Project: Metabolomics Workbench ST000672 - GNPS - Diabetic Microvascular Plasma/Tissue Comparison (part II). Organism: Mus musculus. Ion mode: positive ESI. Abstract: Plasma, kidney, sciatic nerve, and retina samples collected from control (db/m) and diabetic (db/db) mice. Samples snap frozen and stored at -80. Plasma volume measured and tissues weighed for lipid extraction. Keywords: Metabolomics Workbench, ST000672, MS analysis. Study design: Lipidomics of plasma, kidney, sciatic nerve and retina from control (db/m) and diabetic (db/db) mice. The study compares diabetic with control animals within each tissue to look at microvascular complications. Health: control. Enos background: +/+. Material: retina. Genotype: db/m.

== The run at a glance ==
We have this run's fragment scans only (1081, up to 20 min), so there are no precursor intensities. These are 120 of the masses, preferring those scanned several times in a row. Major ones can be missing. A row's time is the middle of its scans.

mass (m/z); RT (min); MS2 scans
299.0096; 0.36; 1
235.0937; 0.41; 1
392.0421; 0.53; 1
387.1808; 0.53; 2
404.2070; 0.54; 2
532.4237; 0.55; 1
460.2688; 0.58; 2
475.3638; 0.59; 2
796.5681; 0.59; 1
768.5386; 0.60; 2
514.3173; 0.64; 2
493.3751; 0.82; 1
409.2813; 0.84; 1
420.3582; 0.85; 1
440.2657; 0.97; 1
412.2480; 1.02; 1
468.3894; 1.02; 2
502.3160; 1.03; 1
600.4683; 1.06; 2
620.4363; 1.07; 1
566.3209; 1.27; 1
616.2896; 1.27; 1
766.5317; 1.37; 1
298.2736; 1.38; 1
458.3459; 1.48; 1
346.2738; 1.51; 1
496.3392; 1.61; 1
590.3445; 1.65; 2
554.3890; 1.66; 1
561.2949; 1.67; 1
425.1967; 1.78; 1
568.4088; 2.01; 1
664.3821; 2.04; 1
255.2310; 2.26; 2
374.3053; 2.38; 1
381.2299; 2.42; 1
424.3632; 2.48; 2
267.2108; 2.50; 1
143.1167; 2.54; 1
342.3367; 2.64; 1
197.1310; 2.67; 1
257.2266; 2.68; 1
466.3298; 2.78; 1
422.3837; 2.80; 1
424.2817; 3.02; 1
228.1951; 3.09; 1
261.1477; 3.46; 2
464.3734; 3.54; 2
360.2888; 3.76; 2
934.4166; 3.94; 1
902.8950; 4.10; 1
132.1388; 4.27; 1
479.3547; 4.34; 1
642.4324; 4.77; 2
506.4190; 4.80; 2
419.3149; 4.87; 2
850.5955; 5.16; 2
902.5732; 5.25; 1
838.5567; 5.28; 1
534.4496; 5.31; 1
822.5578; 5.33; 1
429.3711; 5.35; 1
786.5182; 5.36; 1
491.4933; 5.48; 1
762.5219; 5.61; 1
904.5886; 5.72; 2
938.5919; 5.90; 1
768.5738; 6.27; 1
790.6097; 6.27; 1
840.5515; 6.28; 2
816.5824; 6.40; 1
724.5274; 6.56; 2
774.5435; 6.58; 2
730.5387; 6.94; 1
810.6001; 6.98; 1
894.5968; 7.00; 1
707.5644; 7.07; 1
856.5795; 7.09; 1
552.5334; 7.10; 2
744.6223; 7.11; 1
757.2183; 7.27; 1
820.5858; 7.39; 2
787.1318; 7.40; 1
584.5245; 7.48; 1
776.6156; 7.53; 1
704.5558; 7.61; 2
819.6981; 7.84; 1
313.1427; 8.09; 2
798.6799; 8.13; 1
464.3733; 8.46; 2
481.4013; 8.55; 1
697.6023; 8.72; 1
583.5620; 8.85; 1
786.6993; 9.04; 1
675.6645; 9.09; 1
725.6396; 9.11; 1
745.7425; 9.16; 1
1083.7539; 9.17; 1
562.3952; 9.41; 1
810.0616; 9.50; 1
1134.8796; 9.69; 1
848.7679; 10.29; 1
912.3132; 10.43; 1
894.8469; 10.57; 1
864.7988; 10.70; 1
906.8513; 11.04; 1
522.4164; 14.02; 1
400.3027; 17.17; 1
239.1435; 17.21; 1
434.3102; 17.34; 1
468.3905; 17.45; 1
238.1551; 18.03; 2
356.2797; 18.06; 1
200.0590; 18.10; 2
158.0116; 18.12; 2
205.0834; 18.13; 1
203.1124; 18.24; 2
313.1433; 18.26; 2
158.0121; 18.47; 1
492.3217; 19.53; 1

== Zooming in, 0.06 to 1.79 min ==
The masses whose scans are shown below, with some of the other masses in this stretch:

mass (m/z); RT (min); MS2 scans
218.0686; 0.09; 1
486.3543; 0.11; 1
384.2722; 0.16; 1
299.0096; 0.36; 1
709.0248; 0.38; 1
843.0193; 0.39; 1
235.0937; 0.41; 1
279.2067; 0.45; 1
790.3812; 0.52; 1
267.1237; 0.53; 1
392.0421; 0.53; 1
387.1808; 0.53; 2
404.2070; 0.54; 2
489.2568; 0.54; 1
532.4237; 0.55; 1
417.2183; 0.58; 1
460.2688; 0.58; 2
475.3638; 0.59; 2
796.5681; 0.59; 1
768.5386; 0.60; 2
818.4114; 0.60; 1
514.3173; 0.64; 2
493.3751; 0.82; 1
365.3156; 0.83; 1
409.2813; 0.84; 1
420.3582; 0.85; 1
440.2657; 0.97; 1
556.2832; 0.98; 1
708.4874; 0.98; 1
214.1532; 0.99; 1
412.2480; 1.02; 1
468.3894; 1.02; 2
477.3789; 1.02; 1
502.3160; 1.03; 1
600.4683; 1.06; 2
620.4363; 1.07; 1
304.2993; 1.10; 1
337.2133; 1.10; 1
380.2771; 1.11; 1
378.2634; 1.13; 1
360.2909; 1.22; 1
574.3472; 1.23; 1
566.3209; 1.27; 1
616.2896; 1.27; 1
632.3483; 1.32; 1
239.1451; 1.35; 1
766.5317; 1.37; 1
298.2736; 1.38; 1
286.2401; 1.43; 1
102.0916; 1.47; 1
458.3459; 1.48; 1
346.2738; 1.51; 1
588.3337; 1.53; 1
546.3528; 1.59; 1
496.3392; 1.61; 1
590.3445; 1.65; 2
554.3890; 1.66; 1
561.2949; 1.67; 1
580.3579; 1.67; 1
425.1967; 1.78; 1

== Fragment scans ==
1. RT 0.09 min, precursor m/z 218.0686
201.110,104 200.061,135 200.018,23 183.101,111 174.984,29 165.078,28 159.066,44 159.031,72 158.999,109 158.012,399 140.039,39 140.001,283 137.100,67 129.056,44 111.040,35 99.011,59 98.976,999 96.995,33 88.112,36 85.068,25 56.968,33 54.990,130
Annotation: Reads as calcium adduct ion (CaC7H16NO4+).

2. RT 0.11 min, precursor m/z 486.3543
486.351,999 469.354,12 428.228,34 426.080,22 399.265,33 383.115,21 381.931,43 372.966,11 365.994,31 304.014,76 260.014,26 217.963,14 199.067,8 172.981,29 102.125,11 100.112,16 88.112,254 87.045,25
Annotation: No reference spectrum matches. Formula: undetermined. Low-mass fragments fit 100.112 C6H14N+, 88.112 C5H14N+.

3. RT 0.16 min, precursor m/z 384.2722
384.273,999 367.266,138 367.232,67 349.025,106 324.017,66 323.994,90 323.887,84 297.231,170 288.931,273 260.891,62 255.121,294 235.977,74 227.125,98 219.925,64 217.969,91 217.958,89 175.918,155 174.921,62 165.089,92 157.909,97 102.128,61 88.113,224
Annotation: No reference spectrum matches. Formula: undetermined. Low-mass fragments fit 102.128 C6H16N+, 88.113 C5H14N+.

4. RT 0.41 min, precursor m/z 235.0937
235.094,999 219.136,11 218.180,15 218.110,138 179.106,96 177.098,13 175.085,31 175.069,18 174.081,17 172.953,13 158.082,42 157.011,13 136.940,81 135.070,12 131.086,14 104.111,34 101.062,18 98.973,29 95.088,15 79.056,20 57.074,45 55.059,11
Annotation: Ion formula probably C11H16NaO4+. The call may need more than this one scan.

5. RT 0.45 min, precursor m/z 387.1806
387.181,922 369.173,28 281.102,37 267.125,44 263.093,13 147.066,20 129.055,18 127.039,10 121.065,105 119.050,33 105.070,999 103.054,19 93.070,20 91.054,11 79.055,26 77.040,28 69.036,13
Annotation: Likely formula C22H26O6 ([M+H]+, ion C22H27O6+).
Fragment ions: m/z 105.070 C8H9+ | m/z 121.065 C8H9O+ | m/z 387.181 C22H27O6+ precursor
Possible structures for C22H26O6 [M+H]+ (probability): Cc1ccc(C2OC3COC(c4ccc(C)cc4)OC3C(C(O)CO)O2)cc1 0.51 | Cc1ccc(C2OCC(C3OC(c4ccc(C)cc4)OC3C(O)CO)O2)cc1 0.05 | Cc1ccc(C2OCC(C(O)C(O)C3COC(c4ccc(C)cc4)O3)O2)cc1 0.04 | other 0.40

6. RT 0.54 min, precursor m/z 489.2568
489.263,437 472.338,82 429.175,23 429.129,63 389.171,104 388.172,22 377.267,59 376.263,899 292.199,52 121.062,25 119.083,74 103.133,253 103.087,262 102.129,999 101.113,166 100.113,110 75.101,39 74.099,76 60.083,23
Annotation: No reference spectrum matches. Formula: undetermined. Low-mass fragments fit 103.087 C4H11N2O+, 100.113 C6H14N+.

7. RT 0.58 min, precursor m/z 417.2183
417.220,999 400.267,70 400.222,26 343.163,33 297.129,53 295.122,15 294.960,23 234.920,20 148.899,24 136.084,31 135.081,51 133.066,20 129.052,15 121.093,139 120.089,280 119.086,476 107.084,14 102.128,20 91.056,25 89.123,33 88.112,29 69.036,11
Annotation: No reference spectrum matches. Formula: undetermined. Low-mass fragments fit 135.081 C9H11O+, 119.086 C9H11+, 88.112 C5H14N+.

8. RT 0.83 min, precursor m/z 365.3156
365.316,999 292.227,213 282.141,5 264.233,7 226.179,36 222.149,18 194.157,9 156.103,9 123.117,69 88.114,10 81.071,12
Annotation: Likely formula C22H40N2O2 ([M+H]+, ion C22H41N2O2+).
Fragment ions: m/z 81.071 C6H9+ | m/z 123.117 C9H15+ | m/z 222.149 C13H20NO2+ | m/z 226.179 C13H24NO2+ | m/z 292.227 C18H30NO2+ (loss of C4H11N) | m/z 365.316 C22H41N2O2+ precursor
Possible structures for C22H40N2O2 [M+H]+ (probability): CCC(C)(CC)C1C(=O)N(C2CC(C)(C)NC(C)(C)C2)C(=O)C1C(C)C 0.06 | CCCCCCCCCC1CC(=O)N(C2CC(C)(C)NC(C)(C)C2)C1=O (in silico) 0.04 | other 0.90

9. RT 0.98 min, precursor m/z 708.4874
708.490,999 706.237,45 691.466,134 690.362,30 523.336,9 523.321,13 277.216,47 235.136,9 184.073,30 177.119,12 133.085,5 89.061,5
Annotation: Likely formula C36H66O12 ([M+NH4]+, ion C36H70NO12+). This scan alone may not settle the call.
Fragment ions: m/z 133.085 C6H13O3+ | m/z 277.216 C18H29O2+ | m/z 691.466 C36H67O12+ (loss of NH3) | m/z 708.490 C36H70NO12+ precursor
Possible structures for C36H66O12 [M+NH4]+ (probability): CCCCCCCCc1ccc(OCCOCCOCCOCCOCCOCCOCCOCCOCCOCCOCCO)cc1 0.29 | Octoxynol-11, CC(C)(C)CC(C)(C)c1ccc(OCCOCCOCCOCCOCCOCCOCCOCCOCCOCCOCCO)cc1 0.28 | other 0.43

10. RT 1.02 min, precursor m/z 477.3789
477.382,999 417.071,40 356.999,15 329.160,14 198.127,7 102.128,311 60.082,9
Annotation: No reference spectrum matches. Ranked ion formulas (unconfirmed): C27H49N4O3+, score 0.09. Low-mass fragments fit 102.128 C6H16N+.

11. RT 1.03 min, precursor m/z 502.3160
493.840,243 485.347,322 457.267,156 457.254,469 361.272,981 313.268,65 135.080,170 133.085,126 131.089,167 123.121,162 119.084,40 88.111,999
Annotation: Ion formula probably C29H44NO6+. The call may need more than this one scan.

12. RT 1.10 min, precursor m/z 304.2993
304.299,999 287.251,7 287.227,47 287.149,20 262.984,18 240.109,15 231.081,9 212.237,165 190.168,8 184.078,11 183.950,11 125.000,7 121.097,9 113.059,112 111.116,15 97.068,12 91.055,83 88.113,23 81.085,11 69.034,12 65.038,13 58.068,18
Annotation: Benzododecinium, CCCCCCCCCCCC[N+](C)(C)Cc1ccccc1 or a close isomer (C21H38N, [M]+). Class: Benzene and substituted derivatives.
Fragment ions: m/z 65.038 C5H5+ | m/z 88.113 C5H14N+ | m/z 91.055 C7H7+ | m/z 111.116 C8H15+ | m/z 212.237 C14H30N+ (loss of C7H8) | m/z 304.299 C21H38N+ precursor

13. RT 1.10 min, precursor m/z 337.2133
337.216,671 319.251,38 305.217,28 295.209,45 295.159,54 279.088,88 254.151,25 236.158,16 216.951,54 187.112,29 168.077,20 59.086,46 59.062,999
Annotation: Ion formula probably C18H34KO3+. This ion alone may not settle the call. Some main peaks are unassigned, so the spectrum may be mixed.

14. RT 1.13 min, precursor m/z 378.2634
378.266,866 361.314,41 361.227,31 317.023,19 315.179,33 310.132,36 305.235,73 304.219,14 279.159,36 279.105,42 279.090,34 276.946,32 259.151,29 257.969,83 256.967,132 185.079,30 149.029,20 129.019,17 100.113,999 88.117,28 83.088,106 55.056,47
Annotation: Likely formula C22H35NO4 ([M+H]+, ion C22H36NO4+). Class: Benzene and substituted derivatives.
Fragment ions: m/z 100.113 C6H14N+ | m/z 378.266 C22H36NO4+ precursor

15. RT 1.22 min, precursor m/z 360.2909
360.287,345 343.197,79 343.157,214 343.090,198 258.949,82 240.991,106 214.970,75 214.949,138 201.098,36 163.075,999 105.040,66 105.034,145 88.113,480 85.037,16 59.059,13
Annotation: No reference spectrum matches. Ranked ion formulas (unconfirmed): C23H38NO2+, score 0.44. Low-mass fragments fit 88.113 C5H14N+.

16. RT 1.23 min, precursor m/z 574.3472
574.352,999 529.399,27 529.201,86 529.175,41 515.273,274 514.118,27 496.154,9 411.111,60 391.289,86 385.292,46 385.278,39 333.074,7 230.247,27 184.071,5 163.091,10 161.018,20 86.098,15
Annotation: Likely formula C27H54NO8P ([M+Na]+, ion C27H54NNaO8P+). Class: Glycerophospholipids.
Fragment ions: m/z 230.247 C14H32NO+ | m/z 385.292 C20H42NaO5+ | m/z 515.273 C24H45NaO8P+ (loss of C3H9N) | m/z 574.352 C27H54NNaO8P+ precursor

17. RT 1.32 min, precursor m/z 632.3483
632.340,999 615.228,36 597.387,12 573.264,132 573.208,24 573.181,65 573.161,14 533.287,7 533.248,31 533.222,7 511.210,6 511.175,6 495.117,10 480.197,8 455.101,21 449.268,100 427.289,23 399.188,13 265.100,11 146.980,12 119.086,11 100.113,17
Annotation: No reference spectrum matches. Formula: undetermined. Low-mass fragments fit 119.086 C9H11+, 100.113 C6H14N+.

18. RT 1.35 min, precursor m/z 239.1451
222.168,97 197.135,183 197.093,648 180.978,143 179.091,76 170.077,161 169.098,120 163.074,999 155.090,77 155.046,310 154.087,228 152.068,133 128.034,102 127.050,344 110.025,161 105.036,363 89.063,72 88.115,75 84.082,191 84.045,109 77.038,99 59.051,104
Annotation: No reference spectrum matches. Formula: undetermined. Neutral losses: C2H2O to 197.135. Low-mass fragments fit 77.038 C6H5+.

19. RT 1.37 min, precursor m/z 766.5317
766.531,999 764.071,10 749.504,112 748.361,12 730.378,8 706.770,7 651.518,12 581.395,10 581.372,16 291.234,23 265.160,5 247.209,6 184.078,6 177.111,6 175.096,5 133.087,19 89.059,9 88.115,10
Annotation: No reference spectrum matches. Formula: undetermined. Neutral losses: NH3 to 749.504. Low-mass fragments fit 133.087 C6H13O3+, 89.059 C4H9O2+.

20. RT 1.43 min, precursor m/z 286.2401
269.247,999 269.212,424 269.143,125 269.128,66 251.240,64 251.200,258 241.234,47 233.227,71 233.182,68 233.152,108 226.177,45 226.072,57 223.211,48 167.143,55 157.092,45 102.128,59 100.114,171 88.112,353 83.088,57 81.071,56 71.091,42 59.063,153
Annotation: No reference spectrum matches. Formula: undetermined. Low-mass fragments fit 102.128 C6H16N+, 88.112 C5H14N+, 81.071 C6H9+.

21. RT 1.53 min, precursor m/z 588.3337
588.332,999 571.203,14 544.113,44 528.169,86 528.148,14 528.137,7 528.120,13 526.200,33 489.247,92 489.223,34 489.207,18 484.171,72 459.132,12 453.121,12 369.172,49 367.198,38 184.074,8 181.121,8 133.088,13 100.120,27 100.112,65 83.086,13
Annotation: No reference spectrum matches. Formula: undetermined. Low-mass fragments fit 100.112 C6H14N+, 83.086 C6H11+.

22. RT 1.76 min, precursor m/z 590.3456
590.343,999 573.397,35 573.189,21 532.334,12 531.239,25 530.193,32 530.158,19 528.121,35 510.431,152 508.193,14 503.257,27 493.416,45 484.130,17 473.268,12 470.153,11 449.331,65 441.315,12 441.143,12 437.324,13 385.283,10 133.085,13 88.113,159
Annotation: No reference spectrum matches. Formula: undetermined. Neutral losses: C2H8NO4P to 449.331. Low-mass fragments fit 88.113 C5H14N+.

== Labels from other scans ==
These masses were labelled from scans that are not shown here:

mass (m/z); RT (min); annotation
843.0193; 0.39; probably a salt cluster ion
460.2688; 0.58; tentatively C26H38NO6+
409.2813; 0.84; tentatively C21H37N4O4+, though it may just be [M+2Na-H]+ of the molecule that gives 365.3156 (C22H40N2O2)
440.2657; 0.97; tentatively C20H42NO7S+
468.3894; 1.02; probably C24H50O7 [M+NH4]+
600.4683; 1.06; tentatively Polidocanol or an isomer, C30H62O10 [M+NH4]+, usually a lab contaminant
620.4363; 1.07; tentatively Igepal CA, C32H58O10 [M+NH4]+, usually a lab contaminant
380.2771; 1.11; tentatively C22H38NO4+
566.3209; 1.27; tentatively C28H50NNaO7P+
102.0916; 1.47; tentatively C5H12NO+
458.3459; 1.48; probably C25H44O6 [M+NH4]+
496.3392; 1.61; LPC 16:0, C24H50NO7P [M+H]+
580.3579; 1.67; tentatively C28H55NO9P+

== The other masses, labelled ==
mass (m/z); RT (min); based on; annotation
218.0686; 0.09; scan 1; probably a calcium adduct ion
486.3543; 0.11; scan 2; unassigned
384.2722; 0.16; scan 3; unassigned
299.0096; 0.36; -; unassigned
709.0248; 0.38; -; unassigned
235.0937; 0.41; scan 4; tentatively C11H16NaO4+
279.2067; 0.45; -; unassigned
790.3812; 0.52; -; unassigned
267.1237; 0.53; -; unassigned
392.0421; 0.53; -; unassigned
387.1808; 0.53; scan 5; probably C22H26O6 [M+H]+
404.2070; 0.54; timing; probably [M+NH4]+ of the molecule that gives 387.1808 (C22H26O6)
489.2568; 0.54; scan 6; unassigned
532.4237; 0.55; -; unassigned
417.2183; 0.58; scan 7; unassigned
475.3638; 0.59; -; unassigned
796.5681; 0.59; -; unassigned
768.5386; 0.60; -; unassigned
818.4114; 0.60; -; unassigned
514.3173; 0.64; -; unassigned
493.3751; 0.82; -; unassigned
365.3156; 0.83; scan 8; probably C22H40N2O2 [M+H]+
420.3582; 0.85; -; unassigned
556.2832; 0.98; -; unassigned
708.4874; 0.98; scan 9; probably C36H66O12 [M+NH4]+
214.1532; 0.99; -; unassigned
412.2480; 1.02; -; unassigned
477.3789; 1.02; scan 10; unassigned
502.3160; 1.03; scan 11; tentatively C29H44NO6+
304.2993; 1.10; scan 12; Benzododecinium or an isomer, C21H38N [M]+, usually a lab contaminant
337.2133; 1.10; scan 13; tentatively C18H34KO3+ (the spectrum may be mixed)
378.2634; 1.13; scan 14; probably C22H35NO4 [M+H]+
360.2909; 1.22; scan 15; unassigned
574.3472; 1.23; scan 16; probably C27H54NO8P [M+Na]+
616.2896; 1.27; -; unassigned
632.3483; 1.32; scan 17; unassigned
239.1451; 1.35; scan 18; unassigned
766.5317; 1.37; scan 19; unassigned
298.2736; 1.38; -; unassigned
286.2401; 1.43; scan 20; unassigned
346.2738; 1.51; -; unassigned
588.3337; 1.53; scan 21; unassigned
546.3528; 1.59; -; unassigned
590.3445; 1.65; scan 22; unassigned
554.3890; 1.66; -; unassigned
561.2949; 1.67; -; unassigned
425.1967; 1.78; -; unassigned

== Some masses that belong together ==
- At 0.53 min, 2 masses probably come from one molecule, C22H26O6: 387.1808 [M+H]+ and 404.2070 [M+NH4]+.